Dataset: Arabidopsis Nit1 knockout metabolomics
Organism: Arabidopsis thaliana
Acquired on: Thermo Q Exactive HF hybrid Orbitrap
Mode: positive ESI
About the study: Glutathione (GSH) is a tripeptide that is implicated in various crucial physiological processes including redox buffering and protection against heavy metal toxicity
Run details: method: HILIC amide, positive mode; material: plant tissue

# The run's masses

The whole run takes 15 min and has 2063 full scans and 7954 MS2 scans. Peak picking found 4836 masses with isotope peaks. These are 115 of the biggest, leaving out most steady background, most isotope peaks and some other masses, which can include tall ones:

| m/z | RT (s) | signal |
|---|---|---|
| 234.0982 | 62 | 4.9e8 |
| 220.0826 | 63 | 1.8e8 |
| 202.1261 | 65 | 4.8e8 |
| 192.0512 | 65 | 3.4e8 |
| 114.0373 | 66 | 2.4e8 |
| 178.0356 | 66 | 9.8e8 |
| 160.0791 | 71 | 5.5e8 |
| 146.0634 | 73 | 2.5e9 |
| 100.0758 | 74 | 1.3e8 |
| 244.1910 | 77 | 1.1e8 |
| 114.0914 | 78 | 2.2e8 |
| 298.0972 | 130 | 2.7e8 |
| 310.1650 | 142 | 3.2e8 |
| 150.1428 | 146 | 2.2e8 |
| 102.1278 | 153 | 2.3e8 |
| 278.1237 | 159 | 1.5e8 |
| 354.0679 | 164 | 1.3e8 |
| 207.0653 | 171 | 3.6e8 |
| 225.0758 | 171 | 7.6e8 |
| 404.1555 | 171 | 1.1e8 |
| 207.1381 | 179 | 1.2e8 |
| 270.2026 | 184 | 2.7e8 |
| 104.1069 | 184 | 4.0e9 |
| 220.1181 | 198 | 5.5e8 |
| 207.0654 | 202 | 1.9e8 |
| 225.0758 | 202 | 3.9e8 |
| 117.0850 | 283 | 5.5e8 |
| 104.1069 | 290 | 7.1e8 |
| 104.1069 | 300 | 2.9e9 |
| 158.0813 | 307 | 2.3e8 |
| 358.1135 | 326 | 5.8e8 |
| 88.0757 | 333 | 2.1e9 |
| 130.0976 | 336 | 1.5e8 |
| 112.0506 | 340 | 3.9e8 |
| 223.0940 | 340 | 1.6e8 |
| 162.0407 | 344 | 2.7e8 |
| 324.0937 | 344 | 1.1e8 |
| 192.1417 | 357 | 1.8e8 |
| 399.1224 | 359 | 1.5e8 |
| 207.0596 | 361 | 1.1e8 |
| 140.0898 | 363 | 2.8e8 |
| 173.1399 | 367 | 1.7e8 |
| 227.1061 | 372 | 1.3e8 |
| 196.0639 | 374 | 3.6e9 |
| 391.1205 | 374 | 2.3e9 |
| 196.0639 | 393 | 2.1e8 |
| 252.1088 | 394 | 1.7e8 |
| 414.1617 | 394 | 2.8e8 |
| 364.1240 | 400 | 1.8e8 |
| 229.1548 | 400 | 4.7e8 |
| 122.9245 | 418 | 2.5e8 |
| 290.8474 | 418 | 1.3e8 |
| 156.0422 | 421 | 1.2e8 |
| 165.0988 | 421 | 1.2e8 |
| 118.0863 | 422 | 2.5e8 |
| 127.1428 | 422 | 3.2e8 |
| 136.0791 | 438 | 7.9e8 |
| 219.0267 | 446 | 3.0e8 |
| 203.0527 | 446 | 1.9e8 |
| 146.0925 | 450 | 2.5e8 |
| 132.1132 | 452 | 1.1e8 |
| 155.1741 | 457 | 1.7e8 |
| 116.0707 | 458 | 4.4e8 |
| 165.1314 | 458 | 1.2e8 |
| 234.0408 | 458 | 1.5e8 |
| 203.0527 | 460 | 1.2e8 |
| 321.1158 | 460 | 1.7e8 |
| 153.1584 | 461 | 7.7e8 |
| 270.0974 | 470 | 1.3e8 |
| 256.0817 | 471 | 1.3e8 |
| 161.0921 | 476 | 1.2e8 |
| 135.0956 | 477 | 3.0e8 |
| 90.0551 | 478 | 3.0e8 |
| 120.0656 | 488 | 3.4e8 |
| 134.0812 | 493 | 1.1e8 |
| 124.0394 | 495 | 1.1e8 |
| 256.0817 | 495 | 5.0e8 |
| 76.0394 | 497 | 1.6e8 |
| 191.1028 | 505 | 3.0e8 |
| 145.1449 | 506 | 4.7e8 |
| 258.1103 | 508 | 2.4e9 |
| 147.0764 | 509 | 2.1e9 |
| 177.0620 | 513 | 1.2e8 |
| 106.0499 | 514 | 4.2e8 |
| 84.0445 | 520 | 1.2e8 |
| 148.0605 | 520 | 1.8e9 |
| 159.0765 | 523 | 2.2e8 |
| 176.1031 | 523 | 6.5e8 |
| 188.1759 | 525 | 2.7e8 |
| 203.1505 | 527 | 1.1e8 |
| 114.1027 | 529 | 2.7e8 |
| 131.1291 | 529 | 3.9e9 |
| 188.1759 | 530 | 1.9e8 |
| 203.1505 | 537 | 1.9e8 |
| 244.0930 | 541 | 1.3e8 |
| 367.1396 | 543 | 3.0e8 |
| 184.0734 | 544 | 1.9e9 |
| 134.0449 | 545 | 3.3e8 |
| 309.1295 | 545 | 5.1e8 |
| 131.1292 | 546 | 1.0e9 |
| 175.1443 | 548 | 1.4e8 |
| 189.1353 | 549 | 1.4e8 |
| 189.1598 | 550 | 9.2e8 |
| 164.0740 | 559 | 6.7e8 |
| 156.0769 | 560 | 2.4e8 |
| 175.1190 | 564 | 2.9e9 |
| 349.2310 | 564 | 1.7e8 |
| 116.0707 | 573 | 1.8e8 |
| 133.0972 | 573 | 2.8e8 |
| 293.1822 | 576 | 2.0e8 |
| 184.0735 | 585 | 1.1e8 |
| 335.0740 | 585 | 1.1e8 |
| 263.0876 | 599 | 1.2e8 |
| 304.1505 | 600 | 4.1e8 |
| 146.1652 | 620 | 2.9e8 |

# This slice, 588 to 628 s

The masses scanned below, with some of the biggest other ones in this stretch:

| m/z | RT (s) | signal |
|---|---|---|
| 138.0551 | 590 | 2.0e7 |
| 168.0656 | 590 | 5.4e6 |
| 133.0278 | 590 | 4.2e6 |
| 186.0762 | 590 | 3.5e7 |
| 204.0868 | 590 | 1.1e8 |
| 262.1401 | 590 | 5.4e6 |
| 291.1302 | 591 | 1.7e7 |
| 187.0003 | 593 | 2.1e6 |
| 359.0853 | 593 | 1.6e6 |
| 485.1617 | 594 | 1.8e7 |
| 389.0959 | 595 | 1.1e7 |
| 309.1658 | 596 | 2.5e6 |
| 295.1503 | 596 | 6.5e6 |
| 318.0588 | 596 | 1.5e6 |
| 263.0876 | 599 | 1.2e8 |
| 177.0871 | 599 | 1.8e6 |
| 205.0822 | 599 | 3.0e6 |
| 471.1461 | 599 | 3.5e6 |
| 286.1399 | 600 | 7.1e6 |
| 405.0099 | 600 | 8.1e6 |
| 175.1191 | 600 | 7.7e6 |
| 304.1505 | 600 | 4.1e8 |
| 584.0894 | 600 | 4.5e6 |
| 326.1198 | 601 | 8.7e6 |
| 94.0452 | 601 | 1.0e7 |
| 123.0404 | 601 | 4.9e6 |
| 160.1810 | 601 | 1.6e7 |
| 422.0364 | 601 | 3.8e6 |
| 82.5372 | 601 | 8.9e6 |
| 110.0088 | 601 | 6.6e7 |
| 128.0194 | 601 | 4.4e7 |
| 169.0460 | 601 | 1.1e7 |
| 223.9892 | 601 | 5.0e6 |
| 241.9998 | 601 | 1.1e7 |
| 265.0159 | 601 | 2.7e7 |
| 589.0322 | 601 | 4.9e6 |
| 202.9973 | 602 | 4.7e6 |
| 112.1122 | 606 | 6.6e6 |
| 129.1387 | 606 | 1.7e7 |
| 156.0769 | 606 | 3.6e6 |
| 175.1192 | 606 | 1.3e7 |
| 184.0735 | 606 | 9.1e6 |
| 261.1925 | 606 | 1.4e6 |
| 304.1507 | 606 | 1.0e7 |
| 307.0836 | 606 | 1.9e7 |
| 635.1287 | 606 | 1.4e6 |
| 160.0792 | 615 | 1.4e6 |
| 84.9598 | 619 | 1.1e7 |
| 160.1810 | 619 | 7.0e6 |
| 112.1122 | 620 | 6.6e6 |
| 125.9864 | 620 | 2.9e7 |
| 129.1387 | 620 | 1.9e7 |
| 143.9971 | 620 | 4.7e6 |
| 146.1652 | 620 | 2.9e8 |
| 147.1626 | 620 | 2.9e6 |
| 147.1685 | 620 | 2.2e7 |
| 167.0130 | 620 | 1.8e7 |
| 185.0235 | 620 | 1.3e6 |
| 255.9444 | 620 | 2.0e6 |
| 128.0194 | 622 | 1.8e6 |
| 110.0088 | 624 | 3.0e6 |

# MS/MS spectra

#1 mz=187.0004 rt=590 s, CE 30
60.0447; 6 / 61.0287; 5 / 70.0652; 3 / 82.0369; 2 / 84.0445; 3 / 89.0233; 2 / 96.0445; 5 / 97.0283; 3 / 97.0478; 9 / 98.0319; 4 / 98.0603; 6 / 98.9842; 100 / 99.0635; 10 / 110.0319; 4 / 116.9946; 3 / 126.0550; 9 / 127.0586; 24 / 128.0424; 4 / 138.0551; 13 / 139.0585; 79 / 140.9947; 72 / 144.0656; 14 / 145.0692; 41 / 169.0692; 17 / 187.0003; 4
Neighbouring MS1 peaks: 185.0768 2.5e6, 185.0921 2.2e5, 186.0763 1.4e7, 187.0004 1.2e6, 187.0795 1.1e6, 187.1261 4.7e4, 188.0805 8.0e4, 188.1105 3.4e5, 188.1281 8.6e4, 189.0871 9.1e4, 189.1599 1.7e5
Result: [M+H]+ of C3H7O7P, probably 3-phosphoglyceric acid, O=C(O)C(O)COP(=O)(O)O.

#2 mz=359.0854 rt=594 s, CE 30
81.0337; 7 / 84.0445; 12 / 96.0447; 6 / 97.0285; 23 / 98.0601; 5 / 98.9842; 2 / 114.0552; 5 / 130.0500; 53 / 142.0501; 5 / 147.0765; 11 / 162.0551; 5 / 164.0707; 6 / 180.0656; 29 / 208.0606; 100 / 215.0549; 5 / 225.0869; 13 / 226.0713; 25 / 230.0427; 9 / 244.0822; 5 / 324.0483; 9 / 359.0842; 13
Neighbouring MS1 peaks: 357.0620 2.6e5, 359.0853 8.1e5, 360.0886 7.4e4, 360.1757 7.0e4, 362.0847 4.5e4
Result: C10H20N2O10P+; most likely C10H19N2O10P as [M+H]+. No structure assigned. (p = 0.97).
Fragment ions: 81.0337: C5H5O+ | 84.0445: C4H6NO+ | 96.0447: C5H6NO+ | 97.0285: C5H5O2+ | 98.0601: C5H8NO+ | 114.0552: C5H8NO2+ | 130.0500: C5H8NO3+ | 142.0501: C6H8NO3+ | 147.0765: C5H11N2O3+ | 162.0551: C9H8NO2+ | 164.0707: C9H10NO2+ | 180.0656: C9H10NO3+ | 215.0549: C9H11O6+ | 230.0427: C5H13NO7P+ | 324.0483: C10H15NO9P+ (loss of H2O + NH3) | 359.0842: C10H20N2O10P+ precursor
Chance of each structure for C10H19N2O10P [M+H]+: NC(=O)CCC(NCC(=O)C(O)C(O)COP(=O)(O)O)C(=O)O (in silico) 21% | NC(=O)CCC(NC1OC(COP(=O)(O)O)C(O)C1O)C(=O)O 5% | not listed 74%

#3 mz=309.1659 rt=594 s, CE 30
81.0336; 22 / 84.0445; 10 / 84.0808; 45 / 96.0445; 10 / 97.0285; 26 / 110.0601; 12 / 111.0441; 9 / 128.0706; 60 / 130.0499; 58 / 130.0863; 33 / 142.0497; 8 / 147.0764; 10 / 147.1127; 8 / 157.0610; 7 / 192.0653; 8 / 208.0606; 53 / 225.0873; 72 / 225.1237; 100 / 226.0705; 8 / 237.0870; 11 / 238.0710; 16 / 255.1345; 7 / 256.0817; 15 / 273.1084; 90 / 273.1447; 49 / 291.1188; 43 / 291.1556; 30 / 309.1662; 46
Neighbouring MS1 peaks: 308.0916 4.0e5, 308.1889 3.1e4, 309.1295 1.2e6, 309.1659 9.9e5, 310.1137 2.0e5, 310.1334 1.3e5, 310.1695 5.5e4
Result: C12H25N2O7+; most likely C12H24N2O7 as [M+H]+. No structure assigned. (p = 0.97).
Fragment ions: 81.0336: C5H5O+ | 84.0445: C4H6NO+ | 84.0808: C5H10N+ | 96.0445: C5H6NO+ | 97.0285: C5H5O2+ | 110.0601: C6H8NO+ | 111.0441: C6H7O2+ | 128.0706: C6H10NO2+ | 130.0499: C5H8NO3+ | 130.0863: C6H12NO2+ | 142.0497: C6H8NO3+ | 147.0764: C5H11N2O3+ | 147.1127: C6H15N2O2+ | 157.0610: C6H9N2O3+ | 192.0653: C10H10NO3+ | 225.0873: C10H13N2O4+ | 225.1237: C11H17N2O3+ | 255.1345: C12H19N2O4+ (loss of 3 H2O) | 273.1447: C12H21N2O5+ (loss of 2 H2O) | 291.1556: C12H23N2O6+ (loss of H2O) | 309.1662: C12H25N2O7+ precursor
Chance of each structure for C12H24N2O7 [M+H]+: fructosyl-lysine, NC(CCCCNCC(=O)C(O)C(O)C(O)CO)C(=O)O 27% | e-Fructoselysine, NC(CCCCNCC1(O)OC(CO)C(O)C1O)C(=O)O 4% | not listed 69%

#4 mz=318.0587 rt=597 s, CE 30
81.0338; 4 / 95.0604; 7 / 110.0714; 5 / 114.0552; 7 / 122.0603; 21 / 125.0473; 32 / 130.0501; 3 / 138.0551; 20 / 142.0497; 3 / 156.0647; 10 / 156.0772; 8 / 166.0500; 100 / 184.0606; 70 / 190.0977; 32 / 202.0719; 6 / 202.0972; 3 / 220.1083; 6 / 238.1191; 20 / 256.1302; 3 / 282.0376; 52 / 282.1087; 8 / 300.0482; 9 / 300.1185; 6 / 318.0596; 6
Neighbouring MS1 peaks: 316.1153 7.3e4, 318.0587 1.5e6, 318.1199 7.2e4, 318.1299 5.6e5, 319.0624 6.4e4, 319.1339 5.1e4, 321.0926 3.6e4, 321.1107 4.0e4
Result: C8H17NO10P+; most likely C8H16NO10P as [M+H]+. No structure assigned. (p = 0.97).
Fragment ions: 114.0552: C5H8NO2+ | 122.0603: C7H8NO+ | 125.0473: C6H7NO2+• | 138.0551: C7H8NO2+ | 156.0647: C7H10NO3+ | 166.0500: C8H8NO3+ | 282.0376: C8H13NO8P+ (loss of 2 H2O) | 300.0482: C8H15NO9P+ (loss of H2O) | 318.0596: C8H17NO10P+ precursor

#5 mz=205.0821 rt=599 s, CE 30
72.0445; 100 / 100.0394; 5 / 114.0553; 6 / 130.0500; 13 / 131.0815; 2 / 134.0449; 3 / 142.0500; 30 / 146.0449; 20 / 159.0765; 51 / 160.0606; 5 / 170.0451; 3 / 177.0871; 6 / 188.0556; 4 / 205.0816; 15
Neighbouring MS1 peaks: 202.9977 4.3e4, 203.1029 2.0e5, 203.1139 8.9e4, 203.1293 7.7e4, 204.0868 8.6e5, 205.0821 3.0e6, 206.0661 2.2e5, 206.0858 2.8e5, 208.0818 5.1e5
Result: C7H13N2O5+; most likely C7H12N2O5 as [M+H]+. No structure assigned. (p = 0.96).
Fragment ions: 72.0445: C3H6NO+ | 100.0394: C4H6NO2+ | 114.0553: C5H8NO2+ (loss of C2H5NO3) | 130.0500: C5H8NO3+ (loss of C2H5NO2) | 142.0500: C6H8NO3+ (loss of CH5NO2) | 146.0449: C5H8NO4+ (loss of C2H5NO) | 159.0765: C6H11N2O3+ (loss of CH2O2) | 160.0606: C6H10NO4+ (loss of CH3NO) | 177.0871: C6H13N2O4+ (loss of CO) | 188.0556: C7H10NO5+ (loss of NH3) | 205.0816: C7H13N2O5+ precursor
Chance of each structure for C7H12N2O5 [M+H]+: O=CNCCN(CC(=O)O)CC(=O)O (in silico) 6% | 5-amino-2-(carboxymethylamino)-5-oxopentanoic acid, NC(=O)CCC(NCC(=O)O)C(=O)O 5% | not listed 89%

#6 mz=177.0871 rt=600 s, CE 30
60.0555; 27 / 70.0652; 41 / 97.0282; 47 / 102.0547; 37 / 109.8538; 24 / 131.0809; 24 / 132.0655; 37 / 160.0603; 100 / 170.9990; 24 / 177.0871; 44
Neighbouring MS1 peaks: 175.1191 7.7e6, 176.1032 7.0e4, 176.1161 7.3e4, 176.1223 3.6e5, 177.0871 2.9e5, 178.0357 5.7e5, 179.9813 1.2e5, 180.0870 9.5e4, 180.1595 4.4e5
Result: C6H13N2O4+; most likely C6H12N2O4 as [M+H]+. No structure assigned. (p = 1.00). Class: Carboxylic acids and derivatives.
Fragment ions: 70.0652: C4H8N+ | 97.0282: C5H5O2+ | 102.0547: C4H8NO2+ (loss of C2H5NO2) | 131.0809: C5H11N2O2+ (loss of CH2O2) | 132.0655: C5H10NO3+ (loss of CH3NO) | 160.0603: C6H10NO4+ (loss of NH3) | 177.0871: C6H13N2O4+ precursor

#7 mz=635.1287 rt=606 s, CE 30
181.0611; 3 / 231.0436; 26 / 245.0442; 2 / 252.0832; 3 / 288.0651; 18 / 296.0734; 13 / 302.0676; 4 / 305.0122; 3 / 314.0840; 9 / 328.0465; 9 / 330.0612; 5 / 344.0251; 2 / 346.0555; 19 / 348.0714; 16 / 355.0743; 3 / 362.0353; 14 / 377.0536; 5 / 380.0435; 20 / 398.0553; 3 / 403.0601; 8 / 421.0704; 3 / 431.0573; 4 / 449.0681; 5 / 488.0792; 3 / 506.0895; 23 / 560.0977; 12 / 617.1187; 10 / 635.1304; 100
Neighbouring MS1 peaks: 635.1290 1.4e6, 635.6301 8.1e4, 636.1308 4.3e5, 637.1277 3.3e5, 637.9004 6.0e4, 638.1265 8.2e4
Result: Formula only (level 4): C27H19FN8O10, [M+H]+.
Fragment ions: 245.0442: C13H9O5+ | 330.0612: C16H12NO7+ | 346.0555: C16H12NO8+ | 348.0714: C16H14NO8+ | 617.1187: C27H18FN8O9+ (loss of H2O) | 635.1304: C27H20FN8O10+ precursor

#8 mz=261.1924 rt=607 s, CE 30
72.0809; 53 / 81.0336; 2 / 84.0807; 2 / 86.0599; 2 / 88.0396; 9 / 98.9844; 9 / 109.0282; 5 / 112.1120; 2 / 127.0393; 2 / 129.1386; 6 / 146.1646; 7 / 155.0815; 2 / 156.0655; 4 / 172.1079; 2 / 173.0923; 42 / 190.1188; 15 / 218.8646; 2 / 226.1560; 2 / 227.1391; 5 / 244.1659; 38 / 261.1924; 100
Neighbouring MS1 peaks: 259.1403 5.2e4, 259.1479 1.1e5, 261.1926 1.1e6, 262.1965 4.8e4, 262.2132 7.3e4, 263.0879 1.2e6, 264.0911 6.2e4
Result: C11H25N4O3+; most likely C11H24N4O3 as [M+H]+. No structure assigned. (p = 1.00). Class: Carboxylic acids and derivatives.
Fragment ions: 72.0809: C4H10N+ | 88.0396: C3H6NO2+ | 109.0282: C6H5O2+ | 129.1386: C7H17N2+ | 146.1646: C7H20N3+ | 173.0923: C7H13N2O3+ (loss of C4H12N2) | 190.1188: C7H16N3O3+ (loss of C4H9N) | 244.1659: C11H22N3O3+ (loss of NH3) | 261.1924: C11H25N4O3+ precursor
Chance of each structure for C11H24N4O3 [M+H]+: NCCCCNCCCNC(=O)C(N)CC(=O)O (in silico) 16% | not listed 84%

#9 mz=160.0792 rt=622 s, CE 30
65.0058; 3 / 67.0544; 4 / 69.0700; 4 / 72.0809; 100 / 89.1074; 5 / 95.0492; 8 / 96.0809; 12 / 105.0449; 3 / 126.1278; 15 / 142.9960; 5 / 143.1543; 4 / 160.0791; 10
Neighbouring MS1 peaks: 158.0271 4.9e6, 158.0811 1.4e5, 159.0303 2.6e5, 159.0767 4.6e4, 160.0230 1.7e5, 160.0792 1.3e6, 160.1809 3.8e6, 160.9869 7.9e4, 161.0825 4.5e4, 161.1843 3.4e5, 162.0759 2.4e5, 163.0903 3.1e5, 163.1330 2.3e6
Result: [M+H]+ of C7H13NOS, probably 6-methylsulfinylhexanenitrile, C[S+]([O-])CCCCCC#N. (p = 0.72) The spectrum may be mixed.
Fragment ions: 67.0544: C5H7+ (loss of C2H7NOS) | 69.0700: C5H9+ (loss of C2H5NOS) | 72.0809: C4H10N+ (loss of C3H4OS) | 95.0492: C6H7O+ | 96.0809: C6H10N+ (piece *CCCCCC#N) | 160.0791: C7H14NOS+ precursor
Chance of each structure for C7H13NOS [M+H]+: 6-methylsulfinylhexanenitrile, C[S+]([O-])CCCCCC#N 72% | not listed 28%

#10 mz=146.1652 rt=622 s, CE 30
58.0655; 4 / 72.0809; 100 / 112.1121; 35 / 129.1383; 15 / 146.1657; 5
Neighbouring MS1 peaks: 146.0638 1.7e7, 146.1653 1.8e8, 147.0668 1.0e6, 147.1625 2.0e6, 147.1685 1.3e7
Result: [M+H]+ of C7H19N3, probably spermidine, NCCCCNCCCN. (p = 0.70).
Fragment ions: 72.0809: C4H10N+ (piece *CCCCN) | 129.1383: C7H17N2+ (loss of NH3) | 146.1657: C7H20N3+ precursor
Chance of each structure for C7H19N3 [M+H]+: spermidine, NCCCCNCCCN 70% | not listed 30%

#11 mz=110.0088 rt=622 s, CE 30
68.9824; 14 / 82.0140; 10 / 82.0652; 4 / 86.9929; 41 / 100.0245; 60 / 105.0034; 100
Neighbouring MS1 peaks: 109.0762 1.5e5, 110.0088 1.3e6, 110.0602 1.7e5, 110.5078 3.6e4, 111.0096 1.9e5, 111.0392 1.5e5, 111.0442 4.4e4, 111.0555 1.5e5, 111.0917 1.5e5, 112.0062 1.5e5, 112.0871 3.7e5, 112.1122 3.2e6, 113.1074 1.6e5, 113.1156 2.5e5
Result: Reads as magnesium adduct ion (MgC3H4NO2+). (p = 0.96)

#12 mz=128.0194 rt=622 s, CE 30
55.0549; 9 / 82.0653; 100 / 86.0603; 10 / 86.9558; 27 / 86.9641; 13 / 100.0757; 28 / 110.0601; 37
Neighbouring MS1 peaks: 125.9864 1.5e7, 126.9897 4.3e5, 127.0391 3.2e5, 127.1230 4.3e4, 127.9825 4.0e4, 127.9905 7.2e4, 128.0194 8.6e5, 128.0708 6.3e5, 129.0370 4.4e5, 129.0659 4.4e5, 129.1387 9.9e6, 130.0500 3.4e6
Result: Reads as inorganic or metal-containing ion. This scan alone may not settle the call. (p = 0.78)

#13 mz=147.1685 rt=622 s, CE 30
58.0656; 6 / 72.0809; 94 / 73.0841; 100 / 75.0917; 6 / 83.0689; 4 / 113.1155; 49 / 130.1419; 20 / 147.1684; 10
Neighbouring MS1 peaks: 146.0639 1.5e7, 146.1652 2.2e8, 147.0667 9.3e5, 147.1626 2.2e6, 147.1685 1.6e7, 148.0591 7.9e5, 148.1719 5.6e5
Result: Ion formula C7H20N3+; adduct and structure open. What was isolated is the M+1 isotope of that ion.

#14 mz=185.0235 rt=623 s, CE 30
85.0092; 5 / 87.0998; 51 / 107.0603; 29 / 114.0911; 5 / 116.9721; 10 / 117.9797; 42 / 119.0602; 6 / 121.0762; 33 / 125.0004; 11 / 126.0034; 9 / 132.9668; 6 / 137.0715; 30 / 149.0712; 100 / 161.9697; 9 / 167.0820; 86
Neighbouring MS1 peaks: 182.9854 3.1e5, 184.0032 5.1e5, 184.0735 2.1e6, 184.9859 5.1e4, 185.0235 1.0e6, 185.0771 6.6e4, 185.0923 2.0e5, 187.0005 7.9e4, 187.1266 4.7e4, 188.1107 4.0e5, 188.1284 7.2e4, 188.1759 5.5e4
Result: Reads as inorganic or metal-containing ion. This scan alone may not settle the call. (p = 0.78)

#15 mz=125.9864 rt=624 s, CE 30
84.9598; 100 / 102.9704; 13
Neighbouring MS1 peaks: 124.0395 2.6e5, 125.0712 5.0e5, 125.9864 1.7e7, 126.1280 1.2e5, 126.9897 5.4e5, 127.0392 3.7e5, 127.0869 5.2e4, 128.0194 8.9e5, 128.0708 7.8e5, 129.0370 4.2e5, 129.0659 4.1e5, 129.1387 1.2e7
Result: Reads as calcium adduct ion (CaC3H4NO2+). (p = 0.65)

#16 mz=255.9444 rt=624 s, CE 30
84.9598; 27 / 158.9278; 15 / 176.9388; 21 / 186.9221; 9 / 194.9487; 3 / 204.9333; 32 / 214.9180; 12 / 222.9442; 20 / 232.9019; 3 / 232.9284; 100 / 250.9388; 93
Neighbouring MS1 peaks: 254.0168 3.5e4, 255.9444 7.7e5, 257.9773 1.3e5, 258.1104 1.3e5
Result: Reads as inorganic or metal-containing ion. (p = 0.80)

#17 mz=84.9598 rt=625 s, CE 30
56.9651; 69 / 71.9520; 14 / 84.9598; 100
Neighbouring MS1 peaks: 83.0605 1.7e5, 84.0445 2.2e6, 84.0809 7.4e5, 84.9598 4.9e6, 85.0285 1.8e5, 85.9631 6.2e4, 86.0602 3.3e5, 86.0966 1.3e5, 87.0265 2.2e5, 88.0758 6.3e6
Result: Reads as inorganic or metal-containing ion. (p = 0.80)

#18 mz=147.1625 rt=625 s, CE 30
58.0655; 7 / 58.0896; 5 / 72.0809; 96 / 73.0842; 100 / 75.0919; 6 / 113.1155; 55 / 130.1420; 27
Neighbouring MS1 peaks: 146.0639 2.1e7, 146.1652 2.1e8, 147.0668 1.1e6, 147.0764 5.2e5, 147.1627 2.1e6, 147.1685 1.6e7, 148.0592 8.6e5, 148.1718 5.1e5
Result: Fragments with one fitting formula: 75.0919 C3H11N2+, 72.0809 C4H10N+, 58.0655 C3H8N+. No confident formula. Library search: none. The spectrum may be mixed.

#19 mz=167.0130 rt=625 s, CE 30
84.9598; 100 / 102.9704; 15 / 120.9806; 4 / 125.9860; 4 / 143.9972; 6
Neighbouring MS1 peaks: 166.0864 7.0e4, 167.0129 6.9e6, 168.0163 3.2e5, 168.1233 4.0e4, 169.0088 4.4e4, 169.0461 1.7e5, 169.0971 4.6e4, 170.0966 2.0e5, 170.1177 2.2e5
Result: Reads as inorganic or metal-containing ion. (p = 0.80)

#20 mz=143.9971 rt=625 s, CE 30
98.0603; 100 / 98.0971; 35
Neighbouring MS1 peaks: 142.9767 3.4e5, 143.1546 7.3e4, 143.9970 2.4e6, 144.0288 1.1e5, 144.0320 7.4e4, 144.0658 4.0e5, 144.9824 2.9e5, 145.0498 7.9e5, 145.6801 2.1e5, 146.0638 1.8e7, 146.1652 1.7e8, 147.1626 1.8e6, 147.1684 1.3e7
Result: Reads as inorganic or metal-containing ion. This scan alone may not settle the call. (p = 0.78)

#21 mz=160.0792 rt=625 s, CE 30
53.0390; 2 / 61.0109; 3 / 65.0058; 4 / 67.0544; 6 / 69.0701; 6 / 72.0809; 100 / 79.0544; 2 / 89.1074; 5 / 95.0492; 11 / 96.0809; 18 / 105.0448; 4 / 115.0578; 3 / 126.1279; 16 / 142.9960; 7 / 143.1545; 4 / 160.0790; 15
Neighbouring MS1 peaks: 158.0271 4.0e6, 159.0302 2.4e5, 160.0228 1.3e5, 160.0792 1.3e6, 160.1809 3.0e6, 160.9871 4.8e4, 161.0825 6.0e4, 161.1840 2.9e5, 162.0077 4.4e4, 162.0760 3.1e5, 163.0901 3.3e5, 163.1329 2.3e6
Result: [M+H]+ of C7H13NOS, probably 6-methylsulfinylhexanenitrile, C[S+]([O-])CCCCCC#N. (p = 0.72) The spectrum may be mixed.
Fragment ions: 67.0544: C5H7+ (loss of C2H7NOS) | 69.0701: C5H9+ (loss of C2H5NOS) | 72.0809: C4H10N+ (loss of C3H4OS) | 95.0492: C6H7O+ | 96.0809: C6H10N+ (piece *CCCCCC#N) | 160.0790: C7H14NOS+ precursor
Chance of each structure for C7H13NOS [M+H]+: 6-methylsulfinylhexanenitrile, C[S+]([O-])CCCCCC#N 72% | not listed 28%

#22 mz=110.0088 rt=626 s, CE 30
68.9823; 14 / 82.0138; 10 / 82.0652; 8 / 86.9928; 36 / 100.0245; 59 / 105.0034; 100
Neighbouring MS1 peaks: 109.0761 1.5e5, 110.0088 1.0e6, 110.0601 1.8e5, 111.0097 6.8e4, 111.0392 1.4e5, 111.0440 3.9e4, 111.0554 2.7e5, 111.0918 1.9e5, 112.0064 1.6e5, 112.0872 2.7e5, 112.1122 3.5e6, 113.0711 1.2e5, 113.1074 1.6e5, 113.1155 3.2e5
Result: Reads as magnesium adduct ion (MgC3H4NO2+). (p = 0.96)

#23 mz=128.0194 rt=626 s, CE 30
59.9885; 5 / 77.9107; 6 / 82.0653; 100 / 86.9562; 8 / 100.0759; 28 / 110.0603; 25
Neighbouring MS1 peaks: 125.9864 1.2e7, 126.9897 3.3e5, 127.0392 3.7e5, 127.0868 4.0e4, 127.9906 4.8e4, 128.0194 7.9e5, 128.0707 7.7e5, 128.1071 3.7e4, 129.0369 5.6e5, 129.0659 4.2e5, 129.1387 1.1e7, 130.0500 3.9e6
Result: Reads as inorganic or metal-containing ion. This scan alone may not settle the call. (p = 0.78) The spectrum may be mixed.

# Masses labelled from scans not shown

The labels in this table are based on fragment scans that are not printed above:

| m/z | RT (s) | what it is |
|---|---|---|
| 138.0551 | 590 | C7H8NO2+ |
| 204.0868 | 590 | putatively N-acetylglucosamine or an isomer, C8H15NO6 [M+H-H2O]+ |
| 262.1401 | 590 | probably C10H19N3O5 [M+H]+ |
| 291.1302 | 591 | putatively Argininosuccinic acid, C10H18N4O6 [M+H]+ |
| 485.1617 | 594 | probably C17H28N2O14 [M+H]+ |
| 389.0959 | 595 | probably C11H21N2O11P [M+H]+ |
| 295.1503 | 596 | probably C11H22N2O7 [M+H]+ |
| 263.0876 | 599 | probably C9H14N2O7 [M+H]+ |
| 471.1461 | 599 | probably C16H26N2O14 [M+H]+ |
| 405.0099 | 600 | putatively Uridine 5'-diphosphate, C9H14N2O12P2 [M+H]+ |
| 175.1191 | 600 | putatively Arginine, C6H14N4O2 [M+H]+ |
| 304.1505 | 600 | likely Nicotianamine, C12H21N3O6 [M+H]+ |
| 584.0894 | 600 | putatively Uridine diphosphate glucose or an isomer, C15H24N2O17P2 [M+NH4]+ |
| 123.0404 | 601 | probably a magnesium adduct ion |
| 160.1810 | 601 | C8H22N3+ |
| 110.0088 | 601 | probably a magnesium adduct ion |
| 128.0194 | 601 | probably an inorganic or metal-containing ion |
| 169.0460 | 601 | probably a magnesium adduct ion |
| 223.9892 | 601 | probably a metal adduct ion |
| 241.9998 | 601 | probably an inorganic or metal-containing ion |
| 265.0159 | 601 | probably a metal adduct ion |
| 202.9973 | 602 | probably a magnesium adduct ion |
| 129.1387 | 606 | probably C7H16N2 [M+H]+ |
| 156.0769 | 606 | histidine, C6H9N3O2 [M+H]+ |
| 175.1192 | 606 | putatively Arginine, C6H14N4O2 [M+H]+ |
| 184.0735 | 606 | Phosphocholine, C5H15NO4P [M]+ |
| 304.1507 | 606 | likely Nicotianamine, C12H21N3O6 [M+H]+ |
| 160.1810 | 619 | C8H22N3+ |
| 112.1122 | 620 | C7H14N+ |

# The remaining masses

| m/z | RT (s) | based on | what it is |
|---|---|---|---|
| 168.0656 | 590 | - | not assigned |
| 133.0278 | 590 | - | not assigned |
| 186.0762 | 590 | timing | probably [M+H-2H2O]+ of the molecule that gives 204.0868 (putatively N-acetylglucosamine or an isomer) |
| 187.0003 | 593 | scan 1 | likely 3-phosphoglyceric acid, C3H7O7P [M+H]+ |
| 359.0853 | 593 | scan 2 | probably C10H19N2O10P [M+H]+ |
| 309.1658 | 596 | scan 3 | probably C12H24N2O7 [M+H]+ |
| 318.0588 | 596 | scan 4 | probably C8H16NO10P [M+H]+ |
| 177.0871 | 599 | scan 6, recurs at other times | probably C6H12N2O4 [M+H]+ (perhaps background, or a peak's tail) |
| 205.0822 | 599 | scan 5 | probably C7H12N2O5 [M+H]+ |
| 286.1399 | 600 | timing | probably [M+H-H2O]+ of the molecule that gives 304.1505 (likely Nicotianamine) |
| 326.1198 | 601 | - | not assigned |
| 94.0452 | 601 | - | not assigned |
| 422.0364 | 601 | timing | probably [M+NH4]+ of the molecule that gives 405.0099 (putatively Uridine 5'-diphosphate) |
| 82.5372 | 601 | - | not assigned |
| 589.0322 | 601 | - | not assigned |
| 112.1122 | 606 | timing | probably [M+H-NH3]+ of the molecule that gives 129.1387 (C7H16N2) |
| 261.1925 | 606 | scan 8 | probably C11H24N4O3 [M+H]+ |
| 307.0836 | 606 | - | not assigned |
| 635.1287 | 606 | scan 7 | probably C27H19FN8O10 [M+H]+ |
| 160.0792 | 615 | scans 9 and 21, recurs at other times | likely 6-methylsulfinylhexanenitrile, C7H13NOS [M+H]+ (the spectrum may be mixed) (perhaps background, or a peak's tail) |
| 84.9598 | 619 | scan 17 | probably an inorganic or metal-containing ion |
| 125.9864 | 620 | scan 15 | probably a calcium adduct ion |
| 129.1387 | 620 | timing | probably [M+H-NH3]+ of the molecule that gives 146.1652 (likely spermidine) |
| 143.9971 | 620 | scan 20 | probably an inorganic or metal-containing ion |
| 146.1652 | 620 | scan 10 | likely spermidine, C7H19N3 [M+H]+ |
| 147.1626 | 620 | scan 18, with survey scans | probably an isotope peak of 146.1652 |
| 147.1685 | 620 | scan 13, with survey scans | probably an isotope peak of 146.1652 |
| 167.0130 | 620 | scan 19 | probably an inorganic or metal-containing ion |
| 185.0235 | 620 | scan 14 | probably an inorganic or metal-containing ion |
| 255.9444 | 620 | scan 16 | probably an inorganic or metal-containing ion |
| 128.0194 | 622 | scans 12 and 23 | probably an inorganic or metal-containing ion |
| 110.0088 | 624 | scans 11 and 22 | probably a magnesium adduct ion |

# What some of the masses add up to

- At 590 s, 2 masses probably come from one molecule, putatively N-acetylglucosamine or an isomer (C8H15NO6): 204.0868 [M+H-H2O]+ and 186.0762 [M+H-2H2O]+.
- At 600 s, 2 masses probably come from one molecule, putatively Uridine 5'-diphosphate (C9H14N2O12P2): 405.0099 [M+H]+ and 422.0364 [M+NH4]+.
- At 600 s, 2 masses probably come from one molecule, likely Nicotianamine (C12H21N3O6): 304.1505 [M+H]+ and 286.1399 [M+H-H2O]+.
- At 606 s, 2 masses probably come from one molecule, C7H16N2: 129.1387 [M+H]+ and 112.1122 [M+H-NH3]+.
- At 620 s, 2 masses probably come from one molecule, likely spermidine (C7H19N3): 146.1652 [M+H]+ and 129.1387 [M+H-NH3]+.